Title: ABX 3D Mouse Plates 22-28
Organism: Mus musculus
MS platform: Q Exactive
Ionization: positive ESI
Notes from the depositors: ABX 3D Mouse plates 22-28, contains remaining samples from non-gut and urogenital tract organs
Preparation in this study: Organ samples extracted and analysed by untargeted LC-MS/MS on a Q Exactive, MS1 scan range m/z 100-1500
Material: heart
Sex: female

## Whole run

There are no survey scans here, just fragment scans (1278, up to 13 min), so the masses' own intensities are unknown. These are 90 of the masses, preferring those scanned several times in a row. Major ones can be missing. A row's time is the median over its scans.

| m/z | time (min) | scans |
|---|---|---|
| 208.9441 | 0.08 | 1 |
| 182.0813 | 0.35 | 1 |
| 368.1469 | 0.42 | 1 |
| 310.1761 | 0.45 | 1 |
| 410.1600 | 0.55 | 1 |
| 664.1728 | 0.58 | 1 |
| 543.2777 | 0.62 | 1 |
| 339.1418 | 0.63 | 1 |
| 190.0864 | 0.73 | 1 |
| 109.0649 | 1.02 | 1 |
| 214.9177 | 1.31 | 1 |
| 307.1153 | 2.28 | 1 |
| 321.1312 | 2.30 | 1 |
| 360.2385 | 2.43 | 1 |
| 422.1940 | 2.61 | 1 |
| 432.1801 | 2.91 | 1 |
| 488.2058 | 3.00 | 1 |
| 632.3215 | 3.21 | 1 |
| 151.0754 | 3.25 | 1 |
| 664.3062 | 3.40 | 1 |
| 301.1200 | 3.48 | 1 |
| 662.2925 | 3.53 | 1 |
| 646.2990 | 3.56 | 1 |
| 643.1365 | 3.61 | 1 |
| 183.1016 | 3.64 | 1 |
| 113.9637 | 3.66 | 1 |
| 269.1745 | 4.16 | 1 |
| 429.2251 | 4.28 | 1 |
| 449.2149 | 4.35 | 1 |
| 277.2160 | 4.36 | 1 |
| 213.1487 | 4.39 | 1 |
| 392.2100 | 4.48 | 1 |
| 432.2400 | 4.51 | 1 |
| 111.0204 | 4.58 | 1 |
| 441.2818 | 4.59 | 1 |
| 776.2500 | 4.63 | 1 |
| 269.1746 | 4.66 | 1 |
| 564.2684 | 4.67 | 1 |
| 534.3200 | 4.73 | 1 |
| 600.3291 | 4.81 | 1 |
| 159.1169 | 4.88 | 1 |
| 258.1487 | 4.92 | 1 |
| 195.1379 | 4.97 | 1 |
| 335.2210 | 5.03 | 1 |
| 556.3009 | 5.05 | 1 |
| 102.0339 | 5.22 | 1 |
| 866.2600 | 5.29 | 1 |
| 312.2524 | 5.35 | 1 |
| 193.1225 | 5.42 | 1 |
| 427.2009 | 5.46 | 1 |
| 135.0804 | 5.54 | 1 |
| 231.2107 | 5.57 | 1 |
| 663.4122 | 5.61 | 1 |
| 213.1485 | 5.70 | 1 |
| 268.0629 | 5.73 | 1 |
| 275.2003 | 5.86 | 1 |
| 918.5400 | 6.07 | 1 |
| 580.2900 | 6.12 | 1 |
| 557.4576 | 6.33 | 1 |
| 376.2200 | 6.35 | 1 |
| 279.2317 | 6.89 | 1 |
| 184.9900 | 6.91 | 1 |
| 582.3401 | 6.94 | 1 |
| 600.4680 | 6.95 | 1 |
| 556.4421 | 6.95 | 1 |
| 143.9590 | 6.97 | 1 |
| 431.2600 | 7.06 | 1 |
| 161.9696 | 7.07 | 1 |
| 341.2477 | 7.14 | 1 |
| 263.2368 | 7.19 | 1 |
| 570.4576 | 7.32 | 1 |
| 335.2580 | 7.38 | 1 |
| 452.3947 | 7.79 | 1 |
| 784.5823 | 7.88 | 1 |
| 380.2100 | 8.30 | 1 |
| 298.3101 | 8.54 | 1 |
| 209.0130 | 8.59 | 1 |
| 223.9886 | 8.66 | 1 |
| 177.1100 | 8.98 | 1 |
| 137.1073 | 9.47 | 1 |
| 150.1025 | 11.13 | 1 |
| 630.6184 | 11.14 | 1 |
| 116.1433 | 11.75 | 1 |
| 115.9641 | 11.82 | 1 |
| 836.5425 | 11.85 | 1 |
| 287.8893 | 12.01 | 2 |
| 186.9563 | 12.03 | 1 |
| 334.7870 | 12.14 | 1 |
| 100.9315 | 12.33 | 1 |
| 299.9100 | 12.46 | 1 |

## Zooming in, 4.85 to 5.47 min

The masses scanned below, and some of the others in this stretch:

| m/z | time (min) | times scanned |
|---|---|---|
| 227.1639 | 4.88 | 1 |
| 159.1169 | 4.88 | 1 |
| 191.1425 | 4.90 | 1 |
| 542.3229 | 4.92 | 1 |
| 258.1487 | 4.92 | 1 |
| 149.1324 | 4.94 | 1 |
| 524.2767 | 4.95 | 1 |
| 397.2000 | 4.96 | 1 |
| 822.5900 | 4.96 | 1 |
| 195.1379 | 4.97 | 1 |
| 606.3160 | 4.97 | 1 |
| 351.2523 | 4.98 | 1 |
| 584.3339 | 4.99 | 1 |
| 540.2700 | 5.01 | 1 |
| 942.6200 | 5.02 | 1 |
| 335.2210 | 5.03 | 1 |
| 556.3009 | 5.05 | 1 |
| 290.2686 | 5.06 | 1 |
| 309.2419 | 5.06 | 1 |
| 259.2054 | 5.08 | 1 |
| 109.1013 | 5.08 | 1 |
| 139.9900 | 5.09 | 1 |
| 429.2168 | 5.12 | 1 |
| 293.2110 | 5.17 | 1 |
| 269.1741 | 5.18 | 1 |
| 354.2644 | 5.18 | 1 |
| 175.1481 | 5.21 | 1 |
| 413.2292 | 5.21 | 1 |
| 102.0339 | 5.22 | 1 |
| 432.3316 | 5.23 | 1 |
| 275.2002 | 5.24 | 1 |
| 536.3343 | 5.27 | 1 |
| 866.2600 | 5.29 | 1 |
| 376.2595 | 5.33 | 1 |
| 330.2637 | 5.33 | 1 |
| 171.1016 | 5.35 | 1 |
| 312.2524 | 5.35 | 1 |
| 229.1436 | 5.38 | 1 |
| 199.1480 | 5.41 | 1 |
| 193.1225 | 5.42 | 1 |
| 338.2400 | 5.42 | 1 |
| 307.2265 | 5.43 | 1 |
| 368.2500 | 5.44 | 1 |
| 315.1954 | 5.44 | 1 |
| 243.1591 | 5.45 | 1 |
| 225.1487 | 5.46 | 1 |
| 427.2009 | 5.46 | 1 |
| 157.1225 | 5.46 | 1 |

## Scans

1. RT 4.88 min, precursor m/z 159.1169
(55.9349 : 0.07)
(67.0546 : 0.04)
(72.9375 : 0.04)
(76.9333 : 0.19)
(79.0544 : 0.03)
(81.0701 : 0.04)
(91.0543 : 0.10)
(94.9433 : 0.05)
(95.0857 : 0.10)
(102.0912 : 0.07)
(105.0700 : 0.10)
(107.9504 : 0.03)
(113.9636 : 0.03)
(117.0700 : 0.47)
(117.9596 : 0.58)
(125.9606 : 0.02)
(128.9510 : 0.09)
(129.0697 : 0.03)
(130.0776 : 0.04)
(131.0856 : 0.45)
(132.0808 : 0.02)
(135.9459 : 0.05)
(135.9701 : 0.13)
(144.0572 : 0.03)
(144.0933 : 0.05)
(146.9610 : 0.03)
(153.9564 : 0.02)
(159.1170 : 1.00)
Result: Neutral losses: C2H4 to 131.0856, C3H6 to 117.0700, C5H8 to 91.0543. The ion is C12H15+.

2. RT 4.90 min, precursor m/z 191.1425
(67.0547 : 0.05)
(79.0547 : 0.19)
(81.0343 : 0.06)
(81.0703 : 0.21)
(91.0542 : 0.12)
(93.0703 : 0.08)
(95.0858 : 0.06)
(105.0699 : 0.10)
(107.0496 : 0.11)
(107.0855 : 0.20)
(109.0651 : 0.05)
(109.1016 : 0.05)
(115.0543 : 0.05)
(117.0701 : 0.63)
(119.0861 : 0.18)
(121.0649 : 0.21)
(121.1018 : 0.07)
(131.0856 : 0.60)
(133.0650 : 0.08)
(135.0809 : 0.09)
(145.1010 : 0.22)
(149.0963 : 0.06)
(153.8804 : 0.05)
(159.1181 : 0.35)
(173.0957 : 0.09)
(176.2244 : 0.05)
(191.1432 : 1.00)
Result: The ion is C13H19O+.

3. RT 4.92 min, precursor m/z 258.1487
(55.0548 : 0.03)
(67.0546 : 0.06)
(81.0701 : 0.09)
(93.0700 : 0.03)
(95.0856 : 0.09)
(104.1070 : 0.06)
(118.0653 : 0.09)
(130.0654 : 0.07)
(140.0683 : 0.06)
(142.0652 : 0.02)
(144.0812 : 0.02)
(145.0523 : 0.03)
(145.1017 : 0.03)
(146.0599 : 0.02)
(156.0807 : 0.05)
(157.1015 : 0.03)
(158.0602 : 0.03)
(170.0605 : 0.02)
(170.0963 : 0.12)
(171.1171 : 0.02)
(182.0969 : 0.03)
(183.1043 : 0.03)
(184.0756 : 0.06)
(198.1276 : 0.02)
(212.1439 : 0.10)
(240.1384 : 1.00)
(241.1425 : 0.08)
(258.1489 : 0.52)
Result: Ion C16H20NO2+, likely [M+H]+ of C16H19NO2; structure open.

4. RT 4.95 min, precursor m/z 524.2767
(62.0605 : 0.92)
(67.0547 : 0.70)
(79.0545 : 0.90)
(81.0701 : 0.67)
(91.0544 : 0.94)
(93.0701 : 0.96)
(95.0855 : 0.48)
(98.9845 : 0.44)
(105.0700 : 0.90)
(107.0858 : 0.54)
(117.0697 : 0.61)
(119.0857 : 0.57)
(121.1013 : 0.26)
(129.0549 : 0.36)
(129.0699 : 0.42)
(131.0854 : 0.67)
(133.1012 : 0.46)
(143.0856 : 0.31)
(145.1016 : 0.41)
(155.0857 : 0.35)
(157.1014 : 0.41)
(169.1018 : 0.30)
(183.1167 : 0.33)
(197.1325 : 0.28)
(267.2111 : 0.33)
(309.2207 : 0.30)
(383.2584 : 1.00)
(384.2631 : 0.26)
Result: Formula only (level 4): C27H42NO7P, [M+H]+.

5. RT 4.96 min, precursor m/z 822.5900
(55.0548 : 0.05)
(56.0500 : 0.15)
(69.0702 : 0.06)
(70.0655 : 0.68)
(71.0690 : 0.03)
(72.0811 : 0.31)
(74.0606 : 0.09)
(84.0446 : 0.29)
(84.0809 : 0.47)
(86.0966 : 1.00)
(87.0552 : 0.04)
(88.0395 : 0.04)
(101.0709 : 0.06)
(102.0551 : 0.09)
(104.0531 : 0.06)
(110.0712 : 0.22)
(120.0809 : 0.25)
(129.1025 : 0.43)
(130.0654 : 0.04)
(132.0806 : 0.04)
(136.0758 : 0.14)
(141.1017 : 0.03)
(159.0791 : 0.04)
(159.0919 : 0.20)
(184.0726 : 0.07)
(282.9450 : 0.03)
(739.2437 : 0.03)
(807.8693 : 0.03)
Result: Low-mass fragments fit 129.1025 C6H13N2O+, 86.0966 C5H12N+, 84.0809 C5H10N+, 72.0811 C4H10N+, 70.0655 C4H8N+. No formula scored well. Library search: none.

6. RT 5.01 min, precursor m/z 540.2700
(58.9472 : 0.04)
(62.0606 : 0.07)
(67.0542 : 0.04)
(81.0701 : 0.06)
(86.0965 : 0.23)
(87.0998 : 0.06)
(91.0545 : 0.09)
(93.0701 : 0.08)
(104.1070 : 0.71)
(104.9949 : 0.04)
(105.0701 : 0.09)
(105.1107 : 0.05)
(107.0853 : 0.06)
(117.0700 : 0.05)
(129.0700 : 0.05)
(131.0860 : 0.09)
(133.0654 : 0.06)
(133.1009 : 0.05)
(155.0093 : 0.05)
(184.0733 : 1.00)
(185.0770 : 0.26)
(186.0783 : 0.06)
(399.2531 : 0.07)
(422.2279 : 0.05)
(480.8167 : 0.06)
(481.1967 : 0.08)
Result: Low-mass fragments fit 131.0860 C10H11+, 105.0701 C8H9+, 104.1070 C5H14NO+, 91.0545 C7H7+, 86.0965 C5H12N+. Formula candidates: C29H38N3O7+ 0.25. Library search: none.

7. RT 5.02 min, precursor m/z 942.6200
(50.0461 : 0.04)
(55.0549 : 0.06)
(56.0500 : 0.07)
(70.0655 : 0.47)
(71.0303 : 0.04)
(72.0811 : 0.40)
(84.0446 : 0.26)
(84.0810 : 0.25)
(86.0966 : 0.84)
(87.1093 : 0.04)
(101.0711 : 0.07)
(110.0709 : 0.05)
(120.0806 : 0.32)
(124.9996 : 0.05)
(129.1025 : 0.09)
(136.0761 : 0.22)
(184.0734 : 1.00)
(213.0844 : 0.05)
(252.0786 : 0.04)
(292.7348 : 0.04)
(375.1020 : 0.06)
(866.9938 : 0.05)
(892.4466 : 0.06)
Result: Low-mass fragments fit 120.0806 C8H10N+, 86.0966 C5H12N+, 84.0446 C4H6NO+, 72.0811 C4H10N+, 70.0655 C4H8N+. No formula scored well. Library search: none.

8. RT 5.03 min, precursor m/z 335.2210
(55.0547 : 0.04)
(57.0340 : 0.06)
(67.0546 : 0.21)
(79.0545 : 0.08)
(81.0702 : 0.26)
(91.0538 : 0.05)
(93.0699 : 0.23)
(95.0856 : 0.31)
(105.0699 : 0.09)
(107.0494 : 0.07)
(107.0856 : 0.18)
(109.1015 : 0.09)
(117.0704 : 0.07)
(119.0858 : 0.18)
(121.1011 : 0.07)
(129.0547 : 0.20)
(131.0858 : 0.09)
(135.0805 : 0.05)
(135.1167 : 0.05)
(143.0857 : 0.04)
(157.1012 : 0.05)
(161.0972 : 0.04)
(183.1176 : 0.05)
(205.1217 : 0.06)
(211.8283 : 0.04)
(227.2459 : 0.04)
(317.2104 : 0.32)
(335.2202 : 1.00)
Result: Neutral losses: H2O to 317.2104. Best ion formula, uncertain: C18H32NaO4+.

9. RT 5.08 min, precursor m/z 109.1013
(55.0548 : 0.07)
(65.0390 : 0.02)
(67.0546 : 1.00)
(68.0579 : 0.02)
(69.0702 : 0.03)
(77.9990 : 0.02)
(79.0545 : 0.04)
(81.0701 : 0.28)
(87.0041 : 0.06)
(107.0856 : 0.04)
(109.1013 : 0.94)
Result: The ion is C8H13+.

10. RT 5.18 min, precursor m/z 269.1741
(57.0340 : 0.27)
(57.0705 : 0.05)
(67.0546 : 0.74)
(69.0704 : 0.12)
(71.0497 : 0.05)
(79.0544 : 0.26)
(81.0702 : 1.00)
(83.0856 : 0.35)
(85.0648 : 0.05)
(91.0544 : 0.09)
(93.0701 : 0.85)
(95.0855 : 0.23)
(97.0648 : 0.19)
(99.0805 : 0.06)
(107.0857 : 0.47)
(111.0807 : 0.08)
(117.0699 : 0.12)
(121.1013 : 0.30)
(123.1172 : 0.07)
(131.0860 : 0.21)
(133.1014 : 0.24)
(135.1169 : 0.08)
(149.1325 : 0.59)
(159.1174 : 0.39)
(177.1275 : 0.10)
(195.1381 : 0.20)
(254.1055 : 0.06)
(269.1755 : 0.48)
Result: The ion is C15H25O4+.

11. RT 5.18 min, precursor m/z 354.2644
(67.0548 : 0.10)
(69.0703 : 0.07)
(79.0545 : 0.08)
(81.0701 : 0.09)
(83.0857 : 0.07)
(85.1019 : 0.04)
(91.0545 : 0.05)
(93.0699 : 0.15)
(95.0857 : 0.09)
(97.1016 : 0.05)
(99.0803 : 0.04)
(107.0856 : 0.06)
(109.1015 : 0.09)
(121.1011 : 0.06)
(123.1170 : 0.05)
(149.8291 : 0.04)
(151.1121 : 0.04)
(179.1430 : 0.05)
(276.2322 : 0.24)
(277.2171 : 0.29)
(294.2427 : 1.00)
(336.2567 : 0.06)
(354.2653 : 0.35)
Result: The ion is C20H36NO4+.

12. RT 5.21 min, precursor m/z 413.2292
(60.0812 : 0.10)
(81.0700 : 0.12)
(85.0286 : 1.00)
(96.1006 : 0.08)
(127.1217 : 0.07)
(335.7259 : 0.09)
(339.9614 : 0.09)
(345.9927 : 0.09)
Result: Low-mass fragments fit 85.0286 C4H5O2+, 81.0700 C6H9+, 60.0812 C3H10N+. No formula scored well. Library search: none.

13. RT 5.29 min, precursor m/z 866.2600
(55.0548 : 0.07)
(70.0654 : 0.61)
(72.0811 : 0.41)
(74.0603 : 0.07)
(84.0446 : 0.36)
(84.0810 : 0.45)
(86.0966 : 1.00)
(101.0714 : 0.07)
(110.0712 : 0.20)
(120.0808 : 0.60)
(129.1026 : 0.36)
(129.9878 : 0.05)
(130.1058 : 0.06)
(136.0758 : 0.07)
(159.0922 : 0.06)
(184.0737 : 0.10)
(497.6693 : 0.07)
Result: Low-mass fragments fit 120.0808 C8H10N+, 86.0966 C5H12N+, 84.0810 C5H10N+, 72.0811 C4H10N+, 70.0654 C4H8N+. No formula scored well. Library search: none.

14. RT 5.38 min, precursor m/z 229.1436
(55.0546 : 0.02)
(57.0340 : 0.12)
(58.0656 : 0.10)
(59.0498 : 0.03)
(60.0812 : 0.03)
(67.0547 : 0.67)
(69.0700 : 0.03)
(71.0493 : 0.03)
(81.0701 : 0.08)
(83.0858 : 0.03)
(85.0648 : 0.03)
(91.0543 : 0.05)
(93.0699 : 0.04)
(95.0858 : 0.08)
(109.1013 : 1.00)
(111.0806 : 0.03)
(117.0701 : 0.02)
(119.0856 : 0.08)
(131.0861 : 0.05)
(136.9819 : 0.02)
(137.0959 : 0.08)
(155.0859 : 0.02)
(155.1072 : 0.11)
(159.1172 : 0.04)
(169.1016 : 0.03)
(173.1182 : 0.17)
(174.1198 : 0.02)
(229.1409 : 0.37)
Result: Ion C12H21O4+, likely [M+H]+ of C12H20O4; structure open.

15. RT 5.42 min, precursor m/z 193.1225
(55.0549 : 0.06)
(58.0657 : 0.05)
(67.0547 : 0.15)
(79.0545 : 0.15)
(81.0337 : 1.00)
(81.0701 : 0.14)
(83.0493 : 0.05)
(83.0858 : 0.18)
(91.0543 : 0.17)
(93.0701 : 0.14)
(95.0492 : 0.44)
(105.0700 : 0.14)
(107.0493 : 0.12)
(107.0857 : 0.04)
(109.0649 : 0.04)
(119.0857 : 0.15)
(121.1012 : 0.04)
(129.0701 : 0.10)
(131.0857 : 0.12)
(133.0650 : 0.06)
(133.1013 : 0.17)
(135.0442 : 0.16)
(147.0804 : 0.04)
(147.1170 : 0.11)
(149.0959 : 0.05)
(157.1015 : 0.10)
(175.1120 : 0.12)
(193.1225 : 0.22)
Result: The ion is C12H17O2+. Possibly formed in the source.

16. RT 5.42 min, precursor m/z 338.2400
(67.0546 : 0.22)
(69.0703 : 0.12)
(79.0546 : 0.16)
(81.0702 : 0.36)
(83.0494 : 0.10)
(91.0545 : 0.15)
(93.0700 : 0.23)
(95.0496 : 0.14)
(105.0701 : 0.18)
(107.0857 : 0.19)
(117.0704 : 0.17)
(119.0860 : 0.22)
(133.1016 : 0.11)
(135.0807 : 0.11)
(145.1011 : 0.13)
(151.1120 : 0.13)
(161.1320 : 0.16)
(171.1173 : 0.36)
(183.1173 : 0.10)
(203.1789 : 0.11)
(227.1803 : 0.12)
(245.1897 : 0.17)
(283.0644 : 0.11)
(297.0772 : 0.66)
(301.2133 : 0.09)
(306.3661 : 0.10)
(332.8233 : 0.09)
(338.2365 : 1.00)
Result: Best ion formula, uncertain: C20H33O4+. The selected precursor is its M+1 isotope peak.

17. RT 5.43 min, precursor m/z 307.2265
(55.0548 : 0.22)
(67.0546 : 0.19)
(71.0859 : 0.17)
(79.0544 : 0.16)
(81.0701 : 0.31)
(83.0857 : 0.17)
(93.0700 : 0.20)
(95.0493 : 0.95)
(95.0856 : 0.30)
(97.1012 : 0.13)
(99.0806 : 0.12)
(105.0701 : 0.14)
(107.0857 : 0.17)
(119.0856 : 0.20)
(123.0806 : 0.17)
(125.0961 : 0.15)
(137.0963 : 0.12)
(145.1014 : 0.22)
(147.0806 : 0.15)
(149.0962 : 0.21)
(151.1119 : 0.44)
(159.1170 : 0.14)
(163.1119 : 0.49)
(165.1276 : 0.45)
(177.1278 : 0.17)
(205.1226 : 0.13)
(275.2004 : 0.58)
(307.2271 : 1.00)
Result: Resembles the [M+H-H2O]+ spectrum of FA 18:3;O2 (m/z 293.2111); the precursor differs by +CH2. (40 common, 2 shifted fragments) Ion formula C19H31O3+. Suggests one more CH2 (methylated form or homolog).

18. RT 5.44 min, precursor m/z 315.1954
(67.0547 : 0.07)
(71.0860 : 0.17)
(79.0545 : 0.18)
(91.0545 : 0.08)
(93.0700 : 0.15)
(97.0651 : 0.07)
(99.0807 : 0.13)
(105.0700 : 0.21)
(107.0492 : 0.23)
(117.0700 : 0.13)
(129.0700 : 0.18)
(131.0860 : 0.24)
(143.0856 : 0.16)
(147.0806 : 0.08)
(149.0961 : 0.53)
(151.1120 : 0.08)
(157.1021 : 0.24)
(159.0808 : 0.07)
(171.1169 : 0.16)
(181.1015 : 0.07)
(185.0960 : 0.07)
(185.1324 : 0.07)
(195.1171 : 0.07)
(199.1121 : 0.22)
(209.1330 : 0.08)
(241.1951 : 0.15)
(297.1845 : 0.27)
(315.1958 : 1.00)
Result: The ion is C20H27O3+.

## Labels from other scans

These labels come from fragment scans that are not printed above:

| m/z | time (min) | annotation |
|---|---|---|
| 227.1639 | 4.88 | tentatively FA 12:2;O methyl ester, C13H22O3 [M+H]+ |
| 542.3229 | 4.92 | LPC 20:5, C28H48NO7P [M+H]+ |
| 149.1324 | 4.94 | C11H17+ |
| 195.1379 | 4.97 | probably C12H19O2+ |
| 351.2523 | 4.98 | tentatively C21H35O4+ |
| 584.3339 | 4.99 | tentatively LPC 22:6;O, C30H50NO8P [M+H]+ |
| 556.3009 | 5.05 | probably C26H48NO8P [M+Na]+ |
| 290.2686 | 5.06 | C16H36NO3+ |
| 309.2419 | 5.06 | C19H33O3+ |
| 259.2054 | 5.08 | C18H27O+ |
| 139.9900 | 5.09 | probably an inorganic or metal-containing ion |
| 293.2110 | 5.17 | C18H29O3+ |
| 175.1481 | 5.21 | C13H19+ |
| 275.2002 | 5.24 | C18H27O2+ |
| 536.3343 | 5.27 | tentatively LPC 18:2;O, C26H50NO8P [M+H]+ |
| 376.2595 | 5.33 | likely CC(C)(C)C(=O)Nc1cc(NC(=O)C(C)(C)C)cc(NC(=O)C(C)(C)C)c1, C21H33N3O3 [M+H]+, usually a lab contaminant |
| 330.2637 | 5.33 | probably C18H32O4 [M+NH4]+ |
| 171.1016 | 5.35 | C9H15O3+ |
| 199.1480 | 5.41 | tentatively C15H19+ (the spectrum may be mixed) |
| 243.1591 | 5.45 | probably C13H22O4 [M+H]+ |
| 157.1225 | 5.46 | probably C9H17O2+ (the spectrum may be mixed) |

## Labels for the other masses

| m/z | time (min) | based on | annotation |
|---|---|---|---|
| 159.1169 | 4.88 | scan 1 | C12H15+ |
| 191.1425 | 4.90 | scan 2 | C13H19O+ |
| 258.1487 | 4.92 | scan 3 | probably C16H19NO2 [M+H]+ |
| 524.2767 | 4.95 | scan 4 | probably C27H42NO7P [M+H]+ |
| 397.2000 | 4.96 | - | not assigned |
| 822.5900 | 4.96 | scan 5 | not assigned |
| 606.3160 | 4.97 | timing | probably [M+Na]+ of the molecule that gives 584.3339 (tentatively LPC 22:6;O) |
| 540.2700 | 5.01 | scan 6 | not assigned |
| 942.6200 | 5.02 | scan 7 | not assigned |
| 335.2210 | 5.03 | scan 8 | tentatively C18H32NaO4+ |
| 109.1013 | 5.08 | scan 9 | C8H13+ |
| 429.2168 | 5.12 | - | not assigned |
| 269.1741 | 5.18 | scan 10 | C15H25O4+ |
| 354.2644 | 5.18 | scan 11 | C20H36NO4+ |
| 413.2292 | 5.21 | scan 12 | not assigned |
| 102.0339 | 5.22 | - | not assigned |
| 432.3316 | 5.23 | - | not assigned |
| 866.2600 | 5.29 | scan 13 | not assigned |
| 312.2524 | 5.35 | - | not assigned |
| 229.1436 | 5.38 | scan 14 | probably C12H20O4 [M+H]+ |
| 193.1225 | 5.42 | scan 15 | C12H17O2+ |
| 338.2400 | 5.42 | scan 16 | perhaps an isotope peak of C20H33O4+ |
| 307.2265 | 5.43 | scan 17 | C19H31O3+ |
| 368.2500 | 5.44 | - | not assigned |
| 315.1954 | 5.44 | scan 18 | C20H27O3+ |
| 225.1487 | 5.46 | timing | probably [M+H-H2O]+ of the molecule that gives 243.1591 (C13H22O4) |
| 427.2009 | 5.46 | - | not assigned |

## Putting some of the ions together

- At 4.99 min, 2 masses probably come from one molecule, tentatively LPC 22:6;O (C30H50NO8P): 584.3339 [M+H]+ and 606.3160 [M+Na]+.
- At 5.45 min, 2 masses probably come from one molecule, C13H22O4: 243.1591 [M+H]+ and 225.1487 [M+H-H2O]+.